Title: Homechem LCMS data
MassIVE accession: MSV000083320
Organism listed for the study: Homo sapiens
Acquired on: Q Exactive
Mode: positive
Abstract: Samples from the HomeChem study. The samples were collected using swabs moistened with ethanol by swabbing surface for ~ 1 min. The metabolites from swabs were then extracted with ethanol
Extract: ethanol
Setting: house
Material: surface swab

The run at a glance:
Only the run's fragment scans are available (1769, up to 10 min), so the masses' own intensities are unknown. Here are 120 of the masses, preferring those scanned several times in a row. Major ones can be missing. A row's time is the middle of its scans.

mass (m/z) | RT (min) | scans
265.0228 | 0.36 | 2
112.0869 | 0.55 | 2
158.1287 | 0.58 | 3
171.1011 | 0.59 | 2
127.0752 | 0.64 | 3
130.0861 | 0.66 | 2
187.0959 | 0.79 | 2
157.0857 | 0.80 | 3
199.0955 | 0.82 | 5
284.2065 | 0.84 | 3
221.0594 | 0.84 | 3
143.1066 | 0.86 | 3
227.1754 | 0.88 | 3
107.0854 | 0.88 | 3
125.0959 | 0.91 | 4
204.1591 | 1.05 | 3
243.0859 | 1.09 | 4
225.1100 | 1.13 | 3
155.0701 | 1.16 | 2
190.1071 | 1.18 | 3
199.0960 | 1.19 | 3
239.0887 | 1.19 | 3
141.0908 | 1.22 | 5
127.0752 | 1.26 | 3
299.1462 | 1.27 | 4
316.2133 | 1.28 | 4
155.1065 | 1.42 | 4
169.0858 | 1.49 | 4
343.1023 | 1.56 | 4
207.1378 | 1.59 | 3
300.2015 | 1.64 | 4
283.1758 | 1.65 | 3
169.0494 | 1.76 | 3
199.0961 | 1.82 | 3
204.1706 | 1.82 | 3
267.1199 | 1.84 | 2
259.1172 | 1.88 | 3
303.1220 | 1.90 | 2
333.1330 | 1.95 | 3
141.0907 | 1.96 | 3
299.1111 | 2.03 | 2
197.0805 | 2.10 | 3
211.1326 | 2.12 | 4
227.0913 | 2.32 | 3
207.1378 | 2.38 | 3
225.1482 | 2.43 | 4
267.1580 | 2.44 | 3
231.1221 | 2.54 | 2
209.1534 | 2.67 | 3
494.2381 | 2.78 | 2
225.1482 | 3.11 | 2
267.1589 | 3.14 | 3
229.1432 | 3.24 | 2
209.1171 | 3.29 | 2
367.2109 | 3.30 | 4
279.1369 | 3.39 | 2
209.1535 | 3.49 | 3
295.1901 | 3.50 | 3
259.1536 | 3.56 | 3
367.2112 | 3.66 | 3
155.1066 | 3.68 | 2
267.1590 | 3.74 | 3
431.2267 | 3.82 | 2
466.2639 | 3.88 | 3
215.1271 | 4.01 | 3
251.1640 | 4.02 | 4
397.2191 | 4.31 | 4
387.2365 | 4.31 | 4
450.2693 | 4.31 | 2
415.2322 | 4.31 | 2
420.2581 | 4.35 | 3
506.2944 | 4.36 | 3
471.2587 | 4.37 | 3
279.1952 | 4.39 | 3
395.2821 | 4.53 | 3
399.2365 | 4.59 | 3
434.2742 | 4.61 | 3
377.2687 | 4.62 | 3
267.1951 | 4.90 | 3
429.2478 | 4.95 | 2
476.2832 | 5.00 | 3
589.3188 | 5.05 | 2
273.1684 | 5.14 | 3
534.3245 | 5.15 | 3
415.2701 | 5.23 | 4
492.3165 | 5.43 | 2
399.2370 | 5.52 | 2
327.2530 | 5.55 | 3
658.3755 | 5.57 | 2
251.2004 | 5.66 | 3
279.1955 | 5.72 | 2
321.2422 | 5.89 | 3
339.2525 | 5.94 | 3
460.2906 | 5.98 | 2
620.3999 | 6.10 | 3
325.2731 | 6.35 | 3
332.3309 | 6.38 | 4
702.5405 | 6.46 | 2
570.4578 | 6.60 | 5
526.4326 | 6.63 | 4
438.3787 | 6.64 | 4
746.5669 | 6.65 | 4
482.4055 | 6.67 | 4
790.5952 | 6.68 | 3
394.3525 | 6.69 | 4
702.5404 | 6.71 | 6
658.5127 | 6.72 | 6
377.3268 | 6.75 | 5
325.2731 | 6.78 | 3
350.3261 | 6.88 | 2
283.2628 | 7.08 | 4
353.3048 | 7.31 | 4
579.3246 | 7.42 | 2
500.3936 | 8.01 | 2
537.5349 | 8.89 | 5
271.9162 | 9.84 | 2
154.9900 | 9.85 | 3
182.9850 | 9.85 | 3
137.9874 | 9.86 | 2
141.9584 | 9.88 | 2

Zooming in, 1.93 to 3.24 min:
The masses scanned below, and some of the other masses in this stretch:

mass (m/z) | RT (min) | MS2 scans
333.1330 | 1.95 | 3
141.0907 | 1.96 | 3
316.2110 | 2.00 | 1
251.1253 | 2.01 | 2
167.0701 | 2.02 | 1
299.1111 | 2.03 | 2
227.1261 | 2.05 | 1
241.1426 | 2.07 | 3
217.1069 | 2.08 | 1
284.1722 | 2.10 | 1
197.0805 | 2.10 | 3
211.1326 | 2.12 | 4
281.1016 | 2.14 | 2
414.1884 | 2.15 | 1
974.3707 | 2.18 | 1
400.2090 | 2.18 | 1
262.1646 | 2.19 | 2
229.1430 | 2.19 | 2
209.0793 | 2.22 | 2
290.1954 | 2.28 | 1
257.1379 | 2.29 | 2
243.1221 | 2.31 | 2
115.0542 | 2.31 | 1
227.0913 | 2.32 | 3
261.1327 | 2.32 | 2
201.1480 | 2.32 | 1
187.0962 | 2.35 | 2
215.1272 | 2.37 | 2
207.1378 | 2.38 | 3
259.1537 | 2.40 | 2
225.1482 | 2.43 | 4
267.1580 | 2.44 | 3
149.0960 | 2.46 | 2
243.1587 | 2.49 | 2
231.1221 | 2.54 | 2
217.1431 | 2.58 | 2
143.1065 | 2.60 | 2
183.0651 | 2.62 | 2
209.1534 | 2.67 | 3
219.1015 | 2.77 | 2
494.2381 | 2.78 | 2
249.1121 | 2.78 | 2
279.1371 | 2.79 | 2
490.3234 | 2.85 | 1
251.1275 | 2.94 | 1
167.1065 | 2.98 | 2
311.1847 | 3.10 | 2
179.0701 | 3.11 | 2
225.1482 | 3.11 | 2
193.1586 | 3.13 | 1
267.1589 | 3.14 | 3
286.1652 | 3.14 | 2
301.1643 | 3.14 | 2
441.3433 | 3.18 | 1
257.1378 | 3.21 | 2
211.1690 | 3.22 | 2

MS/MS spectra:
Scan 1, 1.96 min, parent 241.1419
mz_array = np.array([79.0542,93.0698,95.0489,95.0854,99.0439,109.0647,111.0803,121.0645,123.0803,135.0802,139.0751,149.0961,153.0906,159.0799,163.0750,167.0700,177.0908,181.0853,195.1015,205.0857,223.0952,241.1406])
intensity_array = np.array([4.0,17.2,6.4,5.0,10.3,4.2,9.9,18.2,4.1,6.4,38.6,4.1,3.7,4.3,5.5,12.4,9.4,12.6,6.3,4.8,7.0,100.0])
Candidate ion formulas, none certain: C13H21O4+, score 0.78. If right, neutral C13H20O4, [M+H]+. Under C13H21O4+: peaks explained: 195.1015 C11H15O3+, 181.0853 C10H13O3+, 177.0908 C11H13O2+, 167.0700 C9H11O3+, 163.0750 C10H11O2+, 159.0799 C11H11O+, 153.0906 C9H13O2+, 149.0961 C10H13O+, 139.0751 C8H11O2+, 121.0645 C8H9O+, 111.0803 C7H11O+, 109.0647 C7H9O+, 99.0439 C5H7O2+, 95.0854 C7H11+, 95.0489 C6H7O+, 93.0698 C7H9+, 79.0542 C6H7+.

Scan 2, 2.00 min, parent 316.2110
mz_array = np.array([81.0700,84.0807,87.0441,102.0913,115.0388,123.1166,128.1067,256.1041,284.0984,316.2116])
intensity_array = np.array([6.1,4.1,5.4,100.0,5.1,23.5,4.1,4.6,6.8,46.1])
Ion C16H30NO5+, likely [M+H]+ of C16H29NO5; structure open.
Assigned peaks:
- 81.0700 C6H9+
- 84.0807 C5H10N+
- 87.0441 C4H7O2+
- 102.0913 C5H12NO+
- 115.0388 C5H7O3+
- 123.1166 C9H15+ (loss of C7H15NO5)
- 128.1067 C7H14NO+ (loss of C9H16O4)
- 316.2116 precursor
Candidates for C16H29NO5 [M+H]+, with the chance of each:
- COC(=O)CCC(=O)OCCN1C(C)(C)CC(O)CC1(C)C 11%
- CC1(C)CC(OC(=O)CCCC(=O)O)CC(C)(C)N1CCO (in silico) 3%
- COC(=O)CCC(=O)OC1CC(C)(C)N(CCO)C(C)(C)C1 (in silico) 3%
- not listed 83%

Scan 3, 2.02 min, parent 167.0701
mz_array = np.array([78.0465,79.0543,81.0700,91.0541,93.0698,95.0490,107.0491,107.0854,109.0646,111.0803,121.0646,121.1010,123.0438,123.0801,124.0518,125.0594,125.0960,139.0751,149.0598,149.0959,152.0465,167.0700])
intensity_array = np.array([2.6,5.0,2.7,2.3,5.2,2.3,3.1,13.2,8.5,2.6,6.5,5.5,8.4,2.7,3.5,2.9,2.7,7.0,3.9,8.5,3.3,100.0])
Ion C9H11O3+, likely [M+H]+ of C9H10O3; structure open.
Assigned peaks:
- 78.0465 C6H6+•
- 79.0543 C6H7+ (loss of C3H4O3)
- 81.0700 C6H9+ (loss of C3H2O3)
- 91.0541 C7H7+ (loss of C2H4O3)
- 93.0698 C7H9+ (loss of C2H2O3)
- 95.0490 C6H7O+ (loss of C3H4O2)
- 107.0491 C7H7O+ (loss of C2H4O2)
- 109.0646 C7H9O+ (loss of C2H2O2)
- 111.0803 C7H11O+ (loss of C2O2)
- 121.0646 C8H9O+ (loss of CH2O2)
- 123.0438 C7H7O2+ (loss of C2H4O)
- 124.0518 C7H8O2+•
- 125.0594 C7H9O2+ (loss of C2H2O)
- 139.0751 C8H11O2+ (loss of CO)
- 149.0598 C9H9O2+ (loss of H2O)
- 152.0465 C8H8O3+•
- 167.0700 precursor

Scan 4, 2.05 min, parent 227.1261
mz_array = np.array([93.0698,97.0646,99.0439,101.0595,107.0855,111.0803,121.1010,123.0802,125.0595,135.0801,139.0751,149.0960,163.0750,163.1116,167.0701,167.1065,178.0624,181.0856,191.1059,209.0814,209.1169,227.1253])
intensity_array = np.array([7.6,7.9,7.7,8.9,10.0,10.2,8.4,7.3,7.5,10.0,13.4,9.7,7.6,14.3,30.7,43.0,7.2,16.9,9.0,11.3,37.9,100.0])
Neutral losses: 2 H2O to 191.1059. Small ions: 107.0855 C8H11+, 93.0698 C7H9+.

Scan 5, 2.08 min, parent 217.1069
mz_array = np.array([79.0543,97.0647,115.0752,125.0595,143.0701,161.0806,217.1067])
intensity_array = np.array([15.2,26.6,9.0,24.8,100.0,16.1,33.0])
Best ion formula, uncertain: C10H17O5+.
Assigned peaks:
- 79.0543 C6H7+ (loss of C4H10O5)
- 97.0647 C6H9O+ (loss of C4H8O4)
- 115.0752 C6H11O2+ (loss of C4H6O3)
- 125.0595 C7H9O2+ (loss of C3H8O3)
- 143.0701 C7H11O3+ (loss of C3H6O2)
- 161.0806 C7H13O4+ (loss of C3H4O)
- 217.1067 precursor

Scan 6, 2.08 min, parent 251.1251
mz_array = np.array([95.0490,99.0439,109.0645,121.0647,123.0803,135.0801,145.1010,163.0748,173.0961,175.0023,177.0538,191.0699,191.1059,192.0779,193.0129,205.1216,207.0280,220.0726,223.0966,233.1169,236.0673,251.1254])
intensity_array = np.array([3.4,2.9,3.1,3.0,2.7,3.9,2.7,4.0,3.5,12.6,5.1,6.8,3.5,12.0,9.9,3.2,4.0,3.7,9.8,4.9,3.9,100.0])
The ion is C12H20NaO4+. Another ion of the same compound would help confirm this.

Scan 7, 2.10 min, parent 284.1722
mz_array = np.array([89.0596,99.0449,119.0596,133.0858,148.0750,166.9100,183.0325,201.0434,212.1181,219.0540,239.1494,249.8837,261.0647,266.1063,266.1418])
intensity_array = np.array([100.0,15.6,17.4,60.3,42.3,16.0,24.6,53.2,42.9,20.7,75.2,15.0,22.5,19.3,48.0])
Best ion formula, uncertain: C12H22N5O3+. This scan alone may not settle the call.
Assigned peaks:
- 99.0449 C5H7O2+ (loss of C7H15N5O)
- 119.0596 C7H7N2+ (loss of C5H15N3O3)
- 148.0750 C9H10NO+ (loss of C3H12N4O2)
- 239.1494 C11H19N4O2+ (loss of CH3NO)

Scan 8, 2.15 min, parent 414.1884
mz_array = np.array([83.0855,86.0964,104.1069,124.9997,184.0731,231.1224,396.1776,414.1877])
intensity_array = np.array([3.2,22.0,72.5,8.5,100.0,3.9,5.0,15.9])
A weak lead: LPC 8:1;O2, C16H32NO9P, [M+H]+.
Assigned peaks:
- 86.0964 C5H12N+
- 104.1069 C5H14NO+
- 124.9997 C2H6O4P+
- 184.0731 C5H15NO4P+
- 396.1776 C16H31NO8P+ (loss of H2O)
- 414.1877 precursor

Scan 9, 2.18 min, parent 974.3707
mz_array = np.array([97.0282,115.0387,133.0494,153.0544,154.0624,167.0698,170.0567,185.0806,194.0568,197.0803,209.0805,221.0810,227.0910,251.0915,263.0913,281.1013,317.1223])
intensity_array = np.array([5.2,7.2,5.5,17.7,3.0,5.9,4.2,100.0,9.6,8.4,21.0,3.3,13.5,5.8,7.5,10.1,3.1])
Best ion formula, uncertain: C40H64NO26+.
Assigned peaks:
- 97.0282 C5H5O2+
- 115.0387 C5H7O3+
- 133.0494 C5H9O4+
- 153.0544 C8H9O3+
- 167.0698 C9H11O3+
- 185.0806 C9H13O4+
- 197.0803 C10H13O4+
- 209.0805 C11H13O4+
- 227.0910 C11H15O5+
- 251.0915 C13H15O5+
- 263.0913 C14H15O5+
- 281.1013 C14H17O6+

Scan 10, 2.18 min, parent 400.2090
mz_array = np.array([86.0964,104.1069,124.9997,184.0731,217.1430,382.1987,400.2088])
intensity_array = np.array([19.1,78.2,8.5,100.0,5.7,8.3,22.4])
A weak lead: LPC 8:0;O, C16H34NO8P, [M+H]+.
Assigned peaks:
- 86.0964 C5H12N+
- 104.1069 C5H14NO+
- 124.9997 C2H6O4P+
- 184.0731 C5H15NO4P+
- 217.1430 C11H21O4+ (loss of C5H14NO4P)
- 382.1987 C16H33NO7P+ (loss of H2O)
- 400.2088 precursor

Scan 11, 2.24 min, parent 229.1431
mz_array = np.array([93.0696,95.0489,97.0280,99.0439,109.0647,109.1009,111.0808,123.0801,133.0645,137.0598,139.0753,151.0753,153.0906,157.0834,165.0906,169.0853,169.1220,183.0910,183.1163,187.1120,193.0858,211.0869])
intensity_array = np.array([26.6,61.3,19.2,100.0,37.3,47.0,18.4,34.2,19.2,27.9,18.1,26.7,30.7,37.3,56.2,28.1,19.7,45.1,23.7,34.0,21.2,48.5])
Ion C12H21O4+, likely [M+H]+ of C12H20O4; structure open.
Assigned peaks:
- 93.0696 C7H9+ (loss of C5H12O4)
- 95.0489 C6H7O+ (loss of C6H14O3)
- 97.0280 C5H5O2+ (loss of C7H16O2)
- 99.0439 C5H7O2+ (loss of C7H14O2)
- 109.0647 C7H9O+ (loss of C5H12O3)
- 109.1009 C8H13+ (loss of C4H8O4)
- 111.0808 C7H11O+ (loss of C5H10O3)
- 133.0645 C9H9O+
- 139.0753 C8H11O2+ (loss of C4H10O2)
- 151.0753 C9H11O2+
- 153.0906 C9H13O2+ (loss of C3H8O2)
- 165.0906 C10H13O2+
- 169.0853 C9H13O3+ (loss of C3H8O)
- 169.1220 C10H17O2+ (loss of C2H4O2)

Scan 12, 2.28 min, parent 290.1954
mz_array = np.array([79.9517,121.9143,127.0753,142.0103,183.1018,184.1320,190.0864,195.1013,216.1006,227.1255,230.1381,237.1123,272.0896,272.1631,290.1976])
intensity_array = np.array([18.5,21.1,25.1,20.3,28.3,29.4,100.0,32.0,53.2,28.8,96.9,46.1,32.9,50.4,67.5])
Best ion formula, uncertain: C14H28NO5+. This scan alone may not settle the call.

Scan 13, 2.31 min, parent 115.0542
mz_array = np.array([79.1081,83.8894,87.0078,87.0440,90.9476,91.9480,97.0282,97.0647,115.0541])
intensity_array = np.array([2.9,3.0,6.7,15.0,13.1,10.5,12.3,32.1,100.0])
Unknown.

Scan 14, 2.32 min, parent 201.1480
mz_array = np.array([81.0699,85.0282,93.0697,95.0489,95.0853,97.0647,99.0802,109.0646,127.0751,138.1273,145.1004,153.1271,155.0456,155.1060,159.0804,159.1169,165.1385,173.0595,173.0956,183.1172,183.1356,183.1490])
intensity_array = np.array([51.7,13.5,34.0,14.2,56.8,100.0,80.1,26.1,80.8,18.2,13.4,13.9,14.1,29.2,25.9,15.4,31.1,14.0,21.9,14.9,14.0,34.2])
Ion C11H21O3+, likely [M+H]+ of C11H20O3; structure open.
Assigned peaks:
- 81.0699 C6H9+ (loss of C5H12O3)
- 85.0282 C4H5O2+ (loss of C7H16O)
- 93.0697 C7H9+
- 95.0489 C6H7O+
- 95.0853 C7H11+ (loss of C4H10O3)
- 97.0647 C6H9O+ (loss of C5H12O2)
- 99.0802 C6H11O+ (loss of C5H10O2)
- 109.0646 C7H9O+
- 127.0751 C7H11O2+ (loss of C4H10O)
- 153.1271 C10H17O+ (loss of CH4O2)
- 155.1060 C9H15O2+ (loss of C2H6O)

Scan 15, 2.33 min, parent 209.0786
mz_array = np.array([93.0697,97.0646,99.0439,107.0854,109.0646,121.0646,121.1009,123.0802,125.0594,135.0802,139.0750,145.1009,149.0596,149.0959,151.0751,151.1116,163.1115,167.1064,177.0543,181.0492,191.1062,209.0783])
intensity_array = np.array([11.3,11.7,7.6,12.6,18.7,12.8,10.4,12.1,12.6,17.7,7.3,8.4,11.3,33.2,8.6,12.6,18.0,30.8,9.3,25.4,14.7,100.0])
Small ions: 107.0854 C8H11+, 93.0697 C7H9+.

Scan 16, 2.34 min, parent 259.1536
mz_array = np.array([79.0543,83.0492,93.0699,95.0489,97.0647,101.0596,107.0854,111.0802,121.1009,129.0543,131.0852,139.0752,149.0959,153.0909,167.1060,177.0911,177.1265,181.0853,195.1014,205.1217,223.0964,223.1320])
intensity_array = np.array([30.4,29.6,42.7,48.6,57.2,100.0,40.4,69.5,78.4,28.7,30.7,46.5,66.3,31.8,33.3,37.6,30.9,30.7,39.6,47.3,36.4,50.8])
Ion C13H23O5+, likely [M+H]+ of C13H22O5; structure open.
Assigned peaks:
- 79.0543 C6H7+ (loss of C7H16O5)
- 83.0492 C5H7O+ (loss of C8H16O4)
- 93.0699 C7H9+ (loss of C6H14O5)
- 95.0489 C6H7O+ (loss of C7H16O4)
- 97.0647 C6H9O+ (loss of C7H14O4)
- 101.0596 C5H9O2+ (loss of C8H14O3)
- 107.0854 C8H11+ (loss of C5H12O5)
- 111.0802 C7H11O+ (loss of C6H12O4)
- 129.0543 C6H9O3+ (loss of C7H14O2)
- 131.0852 C10H11+
- 139.0752 C8H11O2+ (loss of C5H12O3)
- 149.0959 C10H13O+
- 153.0909 C9H13O2+ (loss of C4H10O3)
- 167.1060 C10H15O2+ (loss of C3H8O3)
- 177.0911 C11H13O2+
- 177.1265 C12H17O+
- 181.0853 C10H13O3+
- 195.1014 C11H15O3+
- 205.1217 C13H17O2+ (loss of 3 H2O)
- 223.1320 C13H19O3+ (loss of 2 H2O)

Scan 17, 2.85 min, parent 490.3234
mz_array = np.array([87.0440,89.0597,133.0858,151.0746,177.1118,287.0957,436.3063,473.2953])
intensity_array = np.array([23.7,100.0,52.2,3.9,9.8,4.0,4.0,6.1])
Ion C21H48NO11+, likely [M+NH4]+ of C21H44O11; structure open.
Assigned peaks:
- 87.0440 C4H7O2+
- 89.0597 C4H9O2+
- 133.0858 C6H13O3+
- 177.1118 C8H17O4+
- 473.2953 C21H45O11+ (loss of NH3)

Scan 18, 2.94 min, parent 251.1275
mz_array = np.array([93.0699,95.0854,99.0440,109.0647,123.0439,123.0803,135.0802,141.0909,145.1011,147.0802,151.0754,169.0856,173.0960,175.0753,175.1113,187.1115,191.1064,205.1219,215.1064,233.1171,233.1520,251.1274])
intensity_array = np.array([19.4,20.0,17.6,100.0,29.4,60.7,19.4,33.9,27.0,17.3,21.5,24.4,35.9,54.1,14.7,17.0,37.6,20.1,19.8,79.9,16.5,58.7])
The ion is C14H19O4+.
Assigned peaks:
- 93.0699 C7H9+ (loss of C7H10O4)
- 95.0854 C7H11+ (loss of C7H8O4)
- 99.0440 C5H7O2+ (loss of C9H12O2)
- 109.0647 C7H9O+ (loss of C7H10O3)
- 123.0439 C7H7O2+ (loss of C7H12O2)
- 141.0909 C8H13O2+ (loss of C6H6O2)
- 145.1011 C11H13+ (loss of C3H6O4)
- 147.0802 C10H11O+ (loss of C4H8O3)
- 151.0754 C9H11O2+ (loss of C5H8O2)
- 169.0856 C9H13O3+ (loss of C5H6O)
- 173.0960 C12H13O+ (loss of C2H6O3)
- 175.0753 C11H11O2+ (loss of C3H8O2)
- 175.1113 C12H15O+ (loss of C2H4O3)
- 187.1115 C13H15O+ (loss of CH2O2 + H2O)
- 191.1064 C12H15O2+ (loss of C2H4O2)
- 205.1219 C13H17O2+ (loss of CH2O2)
- 215.1064 C14H15O2+ (loss of 2 H2O)
- 233.1171 C14H17O3+ (loss of H2O)
- 251.1274 precursor

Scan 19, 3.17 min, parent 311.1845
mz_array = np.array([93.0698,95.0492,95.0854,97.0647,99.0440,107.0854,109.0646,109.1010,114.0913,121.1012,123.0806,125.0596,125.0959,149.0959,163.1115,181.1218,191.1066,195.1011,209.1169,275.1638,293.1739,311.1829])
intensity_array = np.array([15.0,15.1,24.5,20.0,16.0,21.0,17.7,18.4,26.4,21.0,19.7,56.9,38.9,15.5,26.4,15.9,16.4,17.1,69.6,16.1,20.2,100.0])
The ion is C17H27O5+. Another ion of the same compound would help confirm this.
Assigned peaks:
- 93.0698 C7H9+
- 95.0492 C6H7O+
- 95.0854 C7H11+
- 97.0647 C6H9O+
- 99.0440 C5H7O2+
- 107.0854 C8H11+
- 109.0646 C7H9O+
- 109.1010 C8H13+
- 125.0596 C7H9O2+ (loss of C10H18O3)
- 149.0959 C10H13O+ (loss of C7H14O4)
- 163.1115 C11H15O+ (loss of C6H12O4)
- 181.1218 C11H17O2+ (loss of C6H10O3)
- 191.1066 C12H15O2+ (loss of C5H12O3)
- 195.1011 C11H15O3+ (loss of C6H12O2)
- 209.1169 C12H17O3+ (loss of C5H10O2)
- 275.1638 C17H23O3+ (loss of 2 H2O)
- 293.1739 C17H25O4+ (loss of H2O)
- 311.1829 precursor

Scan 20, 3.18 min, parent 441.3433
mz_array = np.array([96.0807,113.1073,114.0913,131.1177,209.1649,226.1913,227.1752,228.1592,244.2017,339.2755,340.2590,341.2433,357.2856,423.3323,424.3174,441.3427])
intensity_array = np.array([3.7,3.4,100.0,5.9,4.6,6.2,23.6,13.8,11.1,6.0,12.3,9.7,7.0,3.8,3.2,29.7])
Best ion formula, uncertain: C23H45N4O4+.
Assigned peaks:
- 114.0913 C6H12NO+
- 131.1177 C6H15N2O+
- 209.1649 C12H21N2O+
- 226.1913 C12H24N3O+
- 227.1752 C12H23N2O2+
- 228.1592 C12H22NO3+
- 244.2017 C12H26N3O2+ (loss of C11H19NO2)
- 339.2755 C18H35N4O2+ (loss of C5H10O2)
- 340.2590 C18H34N3O3+ (loss of C5H11NO)
- 341.2433 C18H33N2O4+ (loss of C5H12N2)
- 357.2856 C18H37N4O3+ (loss of C5H8O)
- 441.3427 precursor

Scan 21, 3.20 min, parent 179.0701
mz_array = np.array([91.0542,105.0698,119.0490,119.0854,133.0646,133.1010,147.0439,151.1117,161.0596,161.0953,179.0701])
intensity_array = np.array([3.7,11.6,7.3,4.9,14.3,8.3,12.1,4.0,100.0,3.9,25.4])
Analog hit: 3,4-dihydroxyphenylglycol | OCC(O)c1ccc(O)c(O)c1 | [M+H-H2O]+ | delta +26.0157 | +C2H2. 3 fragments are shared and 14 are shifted. Ion formula C10H11O3+. Treat the relationship as a lead only.
Assigned peaks:
- 105.0698 C8H9+ (loss of C2H2O3)
- 119.0490 C8H7O+ (loss of C2H4O2)
- 133.0646 C9H9O+ (loss of CH2O2)
- 161.0596 C10H9O2+ (loss of H2O)
- 179.0701 precursor

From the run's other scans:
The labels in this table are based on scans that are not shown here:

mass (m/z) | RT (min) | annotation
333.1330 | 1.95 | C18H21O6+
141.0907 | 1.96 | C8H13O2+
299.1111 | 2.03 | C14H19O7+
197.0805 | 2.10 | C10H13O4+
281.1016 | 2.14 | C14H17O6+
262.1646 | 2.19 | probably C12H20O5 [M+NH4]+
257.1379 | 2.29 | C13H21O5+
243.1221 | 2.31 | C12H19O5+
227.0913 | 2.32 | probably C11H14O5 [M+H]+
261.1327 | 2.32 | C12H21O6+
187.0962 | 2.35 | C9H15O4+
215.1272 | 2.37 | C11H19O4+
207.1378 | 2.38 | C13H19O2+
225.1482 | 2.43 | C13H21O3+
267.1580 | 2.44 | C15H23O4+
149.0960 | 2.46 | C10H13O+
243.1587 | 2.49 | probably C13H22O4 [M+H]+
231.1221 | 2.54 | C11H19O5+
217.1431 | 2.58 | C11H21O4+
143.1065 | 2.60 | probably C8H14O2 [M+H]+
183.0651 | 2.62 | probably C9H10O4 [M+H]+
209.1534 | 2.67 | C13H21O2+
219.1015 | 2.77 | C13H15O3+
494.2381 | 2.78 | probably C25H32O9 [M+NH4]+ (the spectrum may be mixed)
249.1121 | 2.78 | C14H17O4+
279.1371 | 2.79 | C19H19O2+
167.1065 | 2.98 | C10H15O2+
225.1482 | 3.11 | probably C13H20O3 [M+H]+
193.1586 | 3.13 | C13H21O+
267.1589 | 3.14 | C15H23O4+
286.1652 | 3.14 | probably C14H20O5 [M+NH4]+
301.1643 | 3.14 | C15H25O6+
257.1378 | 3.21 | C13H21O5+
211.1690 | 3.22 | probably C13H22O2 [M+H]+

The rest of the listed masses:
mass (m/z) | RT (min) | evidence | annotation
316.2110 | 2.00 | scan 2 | probably C16H29NO5 [M+H]+
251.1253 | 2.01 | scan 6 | probably C12H20NaO4+
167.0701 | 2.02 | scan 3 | probably C9H10O3 [M+H]+
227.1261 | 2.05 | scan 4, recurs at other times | unknown (perhaps background, or a peak's tail)
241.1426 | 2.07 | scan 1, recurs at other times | unknown (perhaps background, or a peak's tail)
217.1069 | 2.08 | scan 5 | tentatively C10H17O5+
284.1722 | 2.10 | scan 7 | tentatively C12H22N5O3+
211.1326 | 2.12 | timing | probably [M+H-H2O]+ of the molecule that gives 229.1430 (C12H20O4)
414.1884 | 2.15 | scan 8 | tentatively LPC 8:1;O2, C16H32NO9P [M+H]+
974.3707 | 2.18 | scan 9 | tentatively C40H64NO26+
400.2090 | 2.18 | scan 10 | tentatively LPC 8:0;O, C16H34NO8P [M+H]+
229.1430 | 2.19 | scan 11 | probably C12H20O4 [M+H]+
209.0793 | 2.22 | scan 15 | unknown
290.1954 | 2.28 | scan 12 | tentatively C14H28NO5+
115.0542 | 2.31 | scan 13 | unknown
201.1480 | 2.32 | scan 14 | probably C11H20O3 [M+H]+
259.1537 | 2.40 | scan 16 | probably C13H22O5 [M+H]+
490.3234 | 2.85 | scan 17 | probably C21H44O11 [M+NH4]+
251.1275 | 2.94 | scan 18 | C14H19O4+
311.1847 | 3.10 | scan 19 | probably C17H27O5+
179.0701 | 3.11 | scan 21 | C10H11O3+
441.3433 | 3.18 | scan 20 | tentatively C23H45N4O4+

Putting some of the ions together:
- At 2.19 min, 2 masses probably come from one molecule, C12H20O4: 229.1430 [M+H]+ and 211.1326 [M+H-H2O]+.